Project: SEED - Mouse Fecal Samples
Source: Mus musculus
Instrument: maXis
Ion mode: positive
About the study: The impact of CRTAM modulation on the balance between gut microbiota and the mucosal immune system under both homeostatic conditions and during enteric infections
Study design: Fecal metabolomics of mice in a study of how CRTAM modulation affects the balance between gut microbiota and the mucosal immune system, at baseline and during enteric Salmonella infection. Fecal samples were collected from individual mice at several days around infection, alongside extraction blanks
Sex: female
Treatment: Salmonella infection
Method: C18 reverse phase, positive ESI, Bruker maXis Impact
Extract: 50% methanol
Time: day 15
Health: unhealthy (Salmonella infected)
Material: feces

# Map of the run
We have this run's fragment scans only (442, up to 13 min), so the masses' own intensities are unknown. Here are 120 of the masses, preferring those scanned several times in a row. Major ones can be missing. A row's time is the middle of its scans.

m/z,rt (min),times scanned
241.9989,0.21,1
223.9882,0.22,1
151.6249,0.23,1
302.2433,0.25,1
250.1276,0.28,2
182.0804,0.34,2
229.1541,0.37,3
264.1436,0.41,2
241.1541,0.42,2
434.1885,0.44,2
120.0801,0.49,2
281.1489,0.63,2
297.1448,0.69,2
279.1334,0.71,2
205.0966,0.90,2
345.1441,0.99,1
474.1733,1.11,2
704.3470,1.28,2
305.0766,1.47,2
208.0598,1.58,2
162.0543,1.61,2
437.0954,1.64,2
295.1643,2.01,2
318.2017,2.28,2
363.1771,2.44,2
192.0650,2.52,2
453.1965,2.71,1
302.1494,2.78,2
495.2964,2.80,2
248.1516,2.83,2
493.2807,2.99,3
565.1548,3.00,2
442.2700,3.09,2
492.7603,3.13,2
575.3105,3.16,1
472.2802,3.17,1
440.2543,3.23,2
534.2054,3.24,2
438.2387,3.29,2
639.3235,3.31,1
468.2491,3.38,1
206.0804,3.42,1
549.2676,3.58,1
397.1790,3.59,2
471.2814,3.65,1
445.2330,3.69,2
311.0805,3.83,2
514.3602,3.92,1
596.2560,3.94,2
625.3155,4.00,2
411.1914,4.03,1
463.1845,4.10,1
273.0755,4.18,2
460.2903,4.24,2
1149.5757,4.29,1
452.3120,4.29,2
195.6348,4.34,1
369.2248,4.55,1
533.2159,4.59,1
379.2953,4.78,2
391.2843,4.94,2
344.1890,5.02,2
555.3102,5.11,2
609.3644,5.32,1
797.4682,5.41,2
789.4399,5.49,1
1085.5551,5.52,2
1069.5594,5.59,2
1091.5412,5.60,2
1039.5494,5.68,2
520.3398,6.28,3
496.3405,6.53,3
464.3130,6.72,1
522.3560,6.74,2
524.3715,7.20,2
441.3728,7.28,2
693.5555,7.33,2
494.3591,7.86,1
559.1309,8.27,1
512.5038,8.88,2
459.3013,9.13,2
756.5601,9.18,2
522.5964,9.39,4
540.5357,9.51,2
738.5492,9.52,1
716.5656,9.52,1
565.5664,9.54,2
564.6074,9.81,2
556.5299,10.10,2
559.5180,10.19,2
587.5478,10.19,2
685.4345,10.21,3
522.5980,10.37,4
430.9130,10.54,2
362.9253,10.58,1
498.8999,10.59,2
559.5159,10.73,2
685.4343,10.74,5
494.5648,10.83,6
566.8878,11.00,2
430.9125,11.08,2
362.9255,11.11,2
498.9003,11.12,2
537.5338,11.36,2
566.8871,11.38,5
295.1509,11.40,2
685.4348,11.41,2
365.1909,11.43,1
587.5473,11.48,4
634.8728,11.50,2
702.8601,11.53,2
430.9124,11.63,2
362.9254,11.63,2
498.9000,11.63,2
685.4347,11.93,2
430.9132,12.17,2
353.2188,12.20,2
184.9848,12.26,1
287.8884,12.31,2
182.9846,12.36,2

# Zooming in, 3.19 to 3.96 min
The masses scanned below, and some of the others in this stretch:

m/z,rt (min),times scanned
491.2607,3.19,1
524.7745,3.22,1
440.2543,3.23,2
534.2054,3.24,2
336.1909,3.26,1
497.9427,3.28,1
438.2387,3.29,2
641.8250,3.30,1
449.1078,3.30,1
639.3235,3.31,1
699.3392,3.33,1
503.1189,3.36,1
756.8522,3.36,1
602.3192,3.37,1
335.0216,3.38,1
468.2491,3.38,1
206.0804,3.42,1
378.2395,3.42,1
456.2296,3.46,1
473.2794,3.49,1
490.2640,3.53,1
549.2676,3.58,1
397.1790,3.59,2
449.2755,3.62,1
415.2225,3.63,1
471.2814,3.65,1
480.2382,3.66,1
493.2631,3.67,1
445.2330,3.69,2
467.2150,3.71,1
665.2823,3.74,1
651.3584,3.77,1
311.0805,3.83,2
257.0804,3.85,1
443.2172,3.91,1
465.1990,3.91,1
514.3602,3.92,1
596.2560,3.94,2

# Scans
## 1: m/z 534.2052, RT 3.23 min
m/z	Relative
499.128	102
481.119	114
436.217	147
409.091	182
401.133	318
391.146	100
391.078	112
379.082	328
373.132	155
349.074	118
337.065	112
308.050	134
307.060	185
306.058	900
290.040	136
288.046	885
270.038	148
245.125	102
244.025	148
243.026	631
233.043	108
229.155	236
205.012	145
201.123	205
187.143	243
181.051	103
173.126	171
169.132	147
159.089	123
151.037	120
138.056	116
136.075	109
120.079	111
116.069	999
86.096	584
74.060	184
By mass alone: 116.069 C5H10NO2+, 86.096 C5H12N+, 74.060 C3H8NO+. Often a marker: 86.096 (leucine or isoleucine immonium); isomers are possible. No confident formula. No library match.

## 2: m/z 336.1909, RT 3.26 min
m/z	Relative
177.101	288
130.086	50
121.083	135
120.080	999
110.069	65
Likely formula C17H25N3O4 ([M+H]+, ion C17H26N3O4+).
Structure candidates for C17H25N3O4 [M+H]+, most likely first: 20% Gly-Phe-Leu, CC(C)CC(NC(=O)C(Cc1ccccc1)NC(=O)CN)C(=O)O; 6% Gly-Phe-Ile, CCC(C)C(NC(=O)C(Cc1ccccc1)NC(=O)CN)C(=O)O; 3% Phe-Gly-Leu, CC(C)CC(NC(=O)CNC(=O)C(N)Cc1ccccc1)C(=O)O; 71% other
Assigned peaks: 120.080 C8H10N+; 130.086 C6H12NO2+; 177.101 C10H13N2O+ loss of C7H13NO3

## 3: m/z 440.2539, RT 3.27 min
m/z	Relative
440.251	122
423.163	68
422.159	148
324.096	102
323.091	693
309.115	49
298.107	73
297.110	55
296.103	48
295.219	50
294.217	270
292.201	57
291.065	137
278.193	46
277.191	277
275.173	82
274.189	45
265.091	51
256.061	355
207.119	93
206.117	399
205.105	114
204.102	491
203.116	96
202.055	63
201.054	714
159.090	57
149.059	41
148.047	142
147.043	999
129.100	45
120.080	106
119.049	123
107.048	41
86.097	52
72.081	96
Likely formula C25H33N3O4 ([M+H]+, ion C25H34N3O4+).
Structure candidates for C25H33N3O4 [M+H]+, most likely first: 9% O=C(C=Cc1ccc(O)cc1)NCCCNCCCCNC(=O)CCc1ccc(O)cc1 (in silico); 3% NCCCCN(CCCNC(=O)C=Cc1ccc(O)cc1)C(=O)CCc1ccc(O)cc1 (in silico); 88% other
Assigned peaks: 72.081 C4H10N+; 86.097 C5H12N+; 107.048 C7H7O+; 119.049 C8H7O+; 120.080 C8H10N+; 147.043 C9H7O2+; 149.059 C9H9O2+; 159.090 C10H11N2+; 201.054 C12H9O3+; 203.116 C12H15N2O+; 204.102 C12H14NO2+; 206.117 C12H16NO2+; 256.061 C14H10NO4+ loss of C11H24N2; 274.189 C16H24N3O+ loss of C9H10O3; 275.173 C16H23N2O2+ loss of C9H11NO2; 277.191 C16H25N2O2+ loss of C9H9NO2; 292.201 C16H26N3O2+ loss of C9H8O2; 294.217 C16H28N3O2+ loss of C9H6O2; 296.103 C16H14N3O3+ loss of C9H20O; 297.110 C18H17O4+ loss of C7H17N3; 298.107 C17H16NO4+ loss of C8H18N2; 440.251 C25H34N3O4+ (precursor)

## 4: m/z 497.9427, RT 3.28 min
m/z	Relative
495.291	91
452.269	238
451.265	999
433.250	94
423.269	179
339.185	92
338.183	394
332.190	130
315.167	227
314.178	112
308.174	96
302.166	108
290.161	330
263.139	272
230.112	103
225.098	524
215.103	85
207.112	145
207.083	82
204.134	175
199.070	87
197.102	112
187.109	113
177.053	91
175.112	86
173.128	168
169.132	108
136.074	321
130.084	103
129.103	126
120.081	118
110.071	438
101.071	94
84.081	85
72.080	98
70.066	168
By mass alone: 120.081 C8H10N+, 101.071 C4H9N2O+, 84.081 C5H10N+, 72.080 C4H10N+, 70.066 C4H8N+. Often a marker: 70.066 (proline immonium); isomers are possible. No confident formula. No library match.

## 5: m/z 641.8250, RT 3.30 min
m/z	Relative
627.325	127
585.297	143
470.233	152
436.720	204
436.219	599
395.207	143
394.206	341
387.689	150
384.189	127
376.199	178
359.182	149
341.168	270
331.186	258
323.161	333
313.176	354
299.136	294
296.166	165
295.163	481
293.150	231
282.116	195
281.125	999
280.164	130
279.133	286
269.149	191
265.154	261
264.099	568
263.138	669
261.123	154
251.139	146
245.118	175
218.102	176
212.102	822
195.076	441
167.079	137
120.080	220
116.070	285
By mass alone: 120.080 C8H10N+, 116.070 C5H10NO2+. Often a marker: 120.080 (phenylalanine immonium); isomers are possible. No confident formula. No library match.

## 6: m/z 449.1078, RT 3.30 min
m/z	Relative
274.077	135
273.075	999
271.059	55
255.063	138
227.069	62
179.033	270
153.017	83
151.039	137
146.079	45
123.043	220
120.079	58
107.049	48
Ion formula C21H21O11+; adduct and structure open.
Assigned peaks: 107.049 C7H7O+; 123.043 C7H7O2+; 151.039 C8H7O3+; 153.017 C7H5O4+; 179.033 C9H7O4+; 227.069 C14H11O3+; 255.063 C15H11O4+ loss of C6H10O7; 271.059 C15H11O5+ loss of C6H10O6; 273.075 C15H13O5+ loss of C6H8O6

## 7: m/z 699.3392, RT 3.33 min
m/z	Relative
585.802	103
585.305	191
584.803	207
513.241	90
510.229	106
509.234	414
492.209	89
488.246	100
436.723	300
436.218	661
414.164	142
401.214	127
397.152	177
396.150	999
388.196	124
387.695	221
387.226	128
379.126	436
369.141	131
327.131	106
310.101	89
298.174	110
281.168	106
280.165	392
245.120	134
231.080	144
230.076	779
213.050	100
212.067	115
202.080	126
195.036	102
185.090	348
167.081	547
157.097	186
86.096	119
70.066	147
By mass alone: 86.096 C5H12N+, 70.066 C4H8N+. No confident formula. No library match.

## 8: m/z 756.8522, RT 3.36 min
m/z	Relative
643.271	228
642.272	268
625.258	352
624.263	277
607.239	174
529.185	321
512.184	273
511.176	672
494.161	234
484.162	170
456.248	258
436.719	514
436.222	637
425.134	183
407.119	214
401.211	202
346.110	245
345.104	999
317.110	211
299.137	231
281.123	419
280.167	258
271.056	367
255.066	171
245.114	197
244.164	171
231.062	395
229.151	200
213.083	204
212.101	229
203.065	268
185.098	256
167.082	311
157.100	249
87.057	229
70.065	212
By mass alone: 157.100 C12H13+, 70.065 C4H8N+. Often a marker: 70.065 (proline immonium); isomers are possible. No confident formula. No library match.

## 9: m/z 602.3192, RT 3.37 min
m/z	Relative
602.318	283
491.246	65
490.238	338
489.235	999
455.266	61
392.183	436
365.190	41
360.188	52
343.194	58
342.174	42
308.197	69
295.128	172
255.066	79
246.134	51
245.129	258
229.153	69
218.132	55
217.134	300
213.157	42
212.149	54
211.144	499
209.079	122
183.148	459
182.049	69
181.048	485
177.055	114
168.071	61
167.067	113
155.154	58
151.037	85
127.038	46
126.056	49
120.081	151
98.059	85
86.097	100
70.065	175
Likely formula C30H43N5O8 ([M+H]+, ion C30H44N5O8+).
Structure candidates for C30H43N5O8 [M+H]+, most likely first: 8% CCC(C)C(N)C(=O)N1CCCC1C(=O)N1CCCC1C(=O)NC(Cc1ccccc1)C(=O)NC(CCC(=O)O)C(=O)O (in silico); 5% CC(C)CC(N)C(=O)N1CCCC1C(=O)N1CCCC1C(=O)NC(Cc1ccccc1)C(=O)NC(CCC(=O)O)C(=O)O (in silico); 87% other
Assigned peaks: 70.065 C4H8N+; 86.097 C5H12N+; 98.059 C5H8NO+; 120.081 C8H10N+; 127.038 C6H7O3+; 155.154 C9H19N2+; 167.067 C7H9N3O2+•; 177.055 C10H9O3+; 181.048 C9H9O4+; 183.148 C10H19N2O+; 211.144 C11H19N2O2+; 217.134 C13H17N2O+; 229.153 C11H21N2O3+; 245.129 C14H17N2O2+; 295.128 C14H19N2O5+; 342.174 C14H24N5O5+; 392.183 C24H26NO4+; 491.246 C24H35N4O7+ loss of C6H9NO; 602.318 C30H44N5O8+ (precursor)

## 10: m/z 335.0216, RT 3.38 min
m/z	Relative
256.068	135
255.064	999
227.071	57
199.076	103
Likely formula C15H10O7S ([M+H]+, ion C15H11O7S+). Likely class: Isoflavonoids.
Structure candidates for C15H10O7S [M+H]+, most likely first: 19% [3-(4-hydroxyphenyl)-4-oxochromen-7-yl] hydrogen sulfate, O=c1c(-c2ccc(O)cc2)coc2cc(OS(=O)(=O)O)ccc12; 12% Daidzein 4'-sulfate, O=c1c(-c2ccc(OS(=O)(=O)O)cc2)coc2cc(O)ccc12; 69% other
Assigned peaks: 199.076 C13H11O2+ loss of C2O5S; 227.071 C14H11O3+ loss of CO4S; 255.064 C15H11O4+ loss of SO3

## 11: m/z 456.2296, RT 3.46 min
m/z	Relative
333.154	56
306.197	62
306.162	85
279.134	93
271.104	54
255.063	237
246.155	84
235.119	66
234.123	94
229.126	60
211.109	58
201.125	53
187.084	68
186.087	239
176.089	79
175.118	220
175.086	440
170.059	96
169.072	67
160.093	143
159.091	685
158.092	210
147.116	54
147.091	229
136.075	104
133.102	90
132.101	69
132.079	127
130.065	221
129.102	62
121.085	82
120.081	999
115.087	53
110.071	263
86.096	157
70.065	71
By mass alone: 147.116 C11H15+, 147.091 C9H11N2+, 130.065 C9H8N+, 129.102 C6H13N2O+, 120.081 C8H10N+, 86.096 C5H12N+, 70.065 C4H8N+. Often a marker: 130.065 (indole methylene), 120.081 (phenylalanine immonium); isomers are possible. No confident formula. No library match.

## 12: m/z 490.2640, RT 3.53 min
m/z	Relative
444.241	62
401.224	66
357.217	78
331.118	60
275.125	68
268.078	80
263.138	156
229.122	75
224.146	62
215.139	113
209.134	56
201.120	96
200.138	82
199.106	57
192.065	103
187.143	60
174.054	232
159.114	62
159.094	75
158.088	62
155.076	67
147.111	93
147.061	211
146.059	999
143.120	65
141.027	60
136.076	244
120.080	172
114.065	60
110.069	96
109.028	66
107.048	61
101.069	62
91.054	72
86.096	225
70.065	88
By mass alone: 136.076 C8H10NO+, 120.080 C8H10N+, 91.054 C7H7+, 86.096 C5H12N+, 70.065 C4H8N+. Often a marker: 136.076 (tyrosine immonium), 120.080 (phenylalanine immonium), 86.096 (leucine or isoleucine immonium); isomers are possible. No confident formula. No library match.

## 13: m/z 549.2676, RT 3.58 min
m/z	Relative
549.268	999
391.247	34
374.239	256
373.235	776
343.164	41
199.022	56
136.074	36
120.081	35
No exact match. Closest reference: a known compound, CC(CCC(=O)O)C1CCC2C3CCC4CC(OC5OC(C(=O)O)C(O)C(O)C5O)CCC4(C)C3CC(O)C12C ([M+Na]+ 591.3140), shifted by -42.0470 (-C3H6). So [M+Na]+ of C27H42O10. The formula is firmer than the structure.
Assigned peaks: 199.022 C8H7O6+; 391.247 C23H35O5+ loss of C4H7NaO5; 549.268 C27H42NaO10+ (precursor)

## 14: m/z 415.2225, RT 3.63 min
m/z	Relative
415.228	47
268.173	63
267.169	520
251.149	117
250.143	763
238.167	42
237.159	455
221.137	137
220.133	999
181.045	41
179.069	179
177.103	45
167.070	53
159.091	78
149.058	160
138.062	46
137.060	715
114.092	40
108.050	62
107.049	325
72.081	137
Likely formula C23H30N2O5 ([M+H]+, ion C23H31N2O5+). Likely class: Phenols.
Structure candidates for C23H30N2O5 [M+H]+, most likely first: 20% COc1cc(CCC(=O)NCCCCNC(=O)CCc2ccc(O)cc2)ccc1O (in silico); 80% other
Assigned peaks: 72.081 C4H10N+; 107.049 C7H7O+; 137.060 C8H9O2+; 149.058 C9H9O2+; 159.091 C10H11N2+; 167.070 C9H11O3+; 177.103 C10H13N2O+; 179.069 C10H11O3+; 220.133 C13H18NO2+ loss of C10H13NO3; 237.159 C13H21N2O2+ loss of C10H10O3; 250.143 C14H20NO3+ loss of C9H11NO2; 267.169 C14H23N2O3+ loss of C9H8O2

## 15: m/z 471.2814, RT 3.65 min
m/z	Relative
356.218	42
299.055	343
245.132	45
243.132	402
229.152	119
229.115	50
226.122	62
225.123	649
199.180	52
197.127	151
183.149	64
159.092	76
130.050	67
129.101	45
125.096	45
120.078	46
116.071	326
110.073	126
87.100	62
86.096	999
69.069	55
Likely formula C22H38N4O7 ([M+H]+, ion C22H39N4O7+).
Assigned peaks: 69.069 C5H9+; 86.096 C5H12N+; 116.071 C5H10NO2+; 125.096 C8H13O+; 129.101 C6H13N2O+; 130.050 C5H8NO3+; 159.092 C10H11N2+; 183.149 C10H19N2O+; 197.127 C10H17N2O2+; 199.180 C11H23N2O+; 225.123 C11H17N2O3+; 226.122 C15H16NO+; 229.115 C5H17N4O6+; 229.152 C11H21N2O3+; 243.132 C11H19N2O4+; 245.132 C19H17+

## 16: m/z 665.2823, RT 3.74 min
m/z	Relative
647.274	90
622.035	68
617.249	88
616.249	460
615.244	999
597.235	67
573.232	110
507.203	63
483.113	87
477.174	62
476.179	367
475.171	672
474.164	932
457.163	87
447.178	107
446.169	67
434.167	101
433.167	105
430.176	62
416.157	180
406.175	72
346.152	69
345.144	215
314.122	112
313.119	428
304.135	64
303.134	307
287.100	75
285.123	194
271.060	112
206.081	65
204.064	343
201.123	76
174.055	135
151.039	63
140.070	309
Likely formula C34H40N4O10 ([M+H]+, ion C34H41N4O10+). Likely class: Tetrapyrroles and derivatives.
Assigned peaks: 140.070 C7H10NO2+; 151.039 C8H7O3+; 174.055 C10H8NO2+; 201.123 C9H17N2O3+; 204.064 C11H10NO3+; 206.081 C11H12NO3+; 285.123 C16H17N2O3+; 287.100 C15H15N2O4+; 303.134 C16H19N2O4+; 313.119 C17H17N2O4+; 345.144 C18H21N2O5+; 346.152 C21H20N3O2+; 406.175 C23H24N3O4+; 416.157 C24H22N3O4+; 430.176 C25H24N3O4+; 446.169 C25H24N3O5+; 447.178 C27H27O6+; 457.163 C28H25O6+; 476.179 C26H26N3O6+ loss of C8H15NO4; 483.113 C22H19N4O9+ loss of C12H22O; 573.232 C31H33N4O7+ loss of C3H8O3; 597.235 C33H33N4O7+; 615.244 C33H35N4O8+

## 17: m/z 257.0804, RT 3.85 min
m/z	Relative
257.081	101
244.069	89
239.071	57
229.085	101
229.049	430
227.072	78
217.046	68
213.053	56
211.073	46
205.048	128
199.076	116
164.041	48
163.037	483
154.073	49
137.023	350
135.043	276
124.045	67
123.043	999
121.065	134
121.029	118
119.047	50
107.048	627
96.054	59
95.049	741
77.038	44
Neutral formula C15H12O4 ([M+H]+); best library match Dihydrodaidzein, SMILES O=C1c2ccc(O)cc2OCC1c1ccc(O)cc1. Belongs to Phenylpropanoids and polyketides / Isoflavonoids.
Assigned peaks: 77.038 C6H5+ phenyl; 95.049 C6H7O+ (piece *c1ccc(O)cc1); 107.048 C7H7O+ loss of C8H6O3; 121.029 C7H5O2+ loss of C8H8O2; 121.065 C8H9O+ loss of C7H4O3; 123.043 C7H7O2+ loss of C8H6O2; 135.043 C8H7O2+ loss of C7H6O2; 137.023 C7H5O3+ loss of C8H8O; 163.037 C9H7O3+ (piece *C1COc2cc(O)ccc2C1=O); 199.076 C13H11O2+ loss of C2H2O2; 229.085 C14H13O3+ loss of CO; 239.071 C15H11O3+ loss of H2O; 257.081 C15H13O4+ (precursor)

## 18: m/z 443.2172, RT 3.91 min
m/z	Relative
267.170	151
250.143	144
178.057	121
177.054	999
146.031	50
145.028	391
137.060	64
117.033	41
Ion formula C24H31N2O6+; adduct and structure open. Likely class: Cinnamic acids and derivatives.
Assigned peaks: 117.033 C8H5O+; 137.060 C8H9O2+; 145.028 C9H5O2+; 177.054 C10H9O3+; 250.143 C14H20NO3+ loss of C10H11NO3; 267.170 C14H23N2O3+ loss of C10H8O3

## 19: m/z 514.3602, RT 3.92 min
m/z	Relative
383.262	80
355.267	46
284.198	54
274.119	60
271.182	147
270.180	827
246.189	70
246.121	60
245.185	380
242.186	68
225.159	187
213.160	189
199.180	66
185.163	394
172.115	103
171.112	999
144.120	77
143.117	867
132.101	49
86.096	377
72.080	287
Likely formula C25H47N5O6 ([M+H]+, ion C25H48N5O6+).
Assigned peaks: 72.080 C4H10N+; 86.096 C5H12N+; 132.101 C6H14NO2+; 143.117 C7H15N2O+; 171.112 C8H15N2O2+; 185.163 C10H21N2O+; 199.180 C11H23N2O+; 213.160 C11H21N2O2+; 225.159 C12H21N2O2+; 242.186 C12H24N3O2+; 245.185 C12H25N2O3+; 246.121 C13H16N3O2+; 270.180 C13H24N3O3+; 355.267 C18H35N4O3+ loss of C7H13NO3; 383.262 C19H35N4O4+ loss of C6H13NO2

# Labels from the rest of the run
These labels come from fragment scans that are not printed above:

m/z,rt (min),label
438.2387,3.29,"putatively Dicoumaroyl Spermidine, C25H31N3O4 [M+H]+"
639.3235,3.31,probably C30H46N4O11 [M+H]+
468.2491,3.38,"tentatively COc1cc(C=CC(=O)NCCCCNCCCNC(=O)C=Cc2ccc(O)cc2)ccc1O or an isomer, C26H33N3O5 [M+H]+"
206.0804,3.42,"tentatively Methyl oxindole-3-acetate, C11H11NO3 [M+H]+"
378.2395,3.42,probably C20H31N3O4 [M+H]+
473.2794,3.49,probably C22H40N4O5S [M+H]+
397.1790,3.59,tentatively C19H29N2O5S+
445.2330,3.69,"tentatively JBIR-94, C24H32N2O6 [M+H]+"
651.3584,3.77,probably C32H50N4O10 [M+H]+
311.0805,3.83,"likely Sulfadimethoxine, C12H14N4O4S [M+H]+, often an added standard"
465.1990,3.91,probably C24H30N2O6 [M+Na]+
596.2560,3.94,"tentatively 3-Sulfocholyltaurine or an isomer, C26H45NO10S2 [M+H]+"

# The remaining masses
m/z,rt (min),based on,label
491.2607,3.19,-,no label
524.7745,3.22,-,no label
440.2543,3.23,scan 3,probably C25H33N3O4 [M+H]+
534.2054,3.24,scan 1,no label
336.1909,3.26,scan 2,probably C17H25N3O4 [M+H]+
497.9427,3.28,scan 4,no label
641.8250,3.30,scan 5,no label
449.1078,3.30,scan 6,C21H21O11+
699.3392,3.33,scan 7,no label
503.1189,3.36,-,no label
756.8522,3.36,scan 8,no label
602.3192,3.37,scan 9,probably C30H43N5O8 [M+H]+
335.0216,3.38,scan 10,probably C15H10O7S [M+H]+
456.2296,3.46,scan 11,no label
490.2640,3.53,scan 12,no label
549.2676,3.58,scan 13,probably C27H42O10 [M+Na]+
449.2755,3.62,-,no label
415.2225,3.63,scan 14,probably C23H30N2O5 [M+H]+
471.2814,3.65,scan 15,probably C22H38N4O7 [M+H]+
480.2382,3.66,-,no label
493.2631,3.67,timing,probably [M+Na]+ of the molecule that gives 471.2814 (C22H38N4O7)
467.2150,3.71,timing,probably [M+Na]+ of the molecule that gives 445.2330 (tentatively JBIR-94)
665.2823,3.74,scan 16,probably C34H40N4O10 [M+H]+
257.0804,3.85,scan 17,"putatively Dihydrodaidzein, C15H12O4 [M+H]+"
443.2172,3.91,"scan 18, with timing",probably [M+H]+ of the molecule that gives 465.1990 (C24H30N2O6)
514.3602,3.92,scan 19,probably C25H47N5O6 [M+H]+

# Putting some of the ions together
- At 3.65 min, 2 masses probably come from one molecule, C22H38N4O7: 471.2814 [M+H]+ and 493.2631 [M+Na]+.
- At 3.69 min, 2 masses probably come from one molecule, tentatively JBIR-94 (C24H32N2O6): 445.2330 [M+H]+ and 467.2150 [M+Na]+.
- At 3.91 min, 2 masses probably come from one molecule, C24H30N2O6: 465.1990 [M+Na]+ and 443.2172 [M+H]+.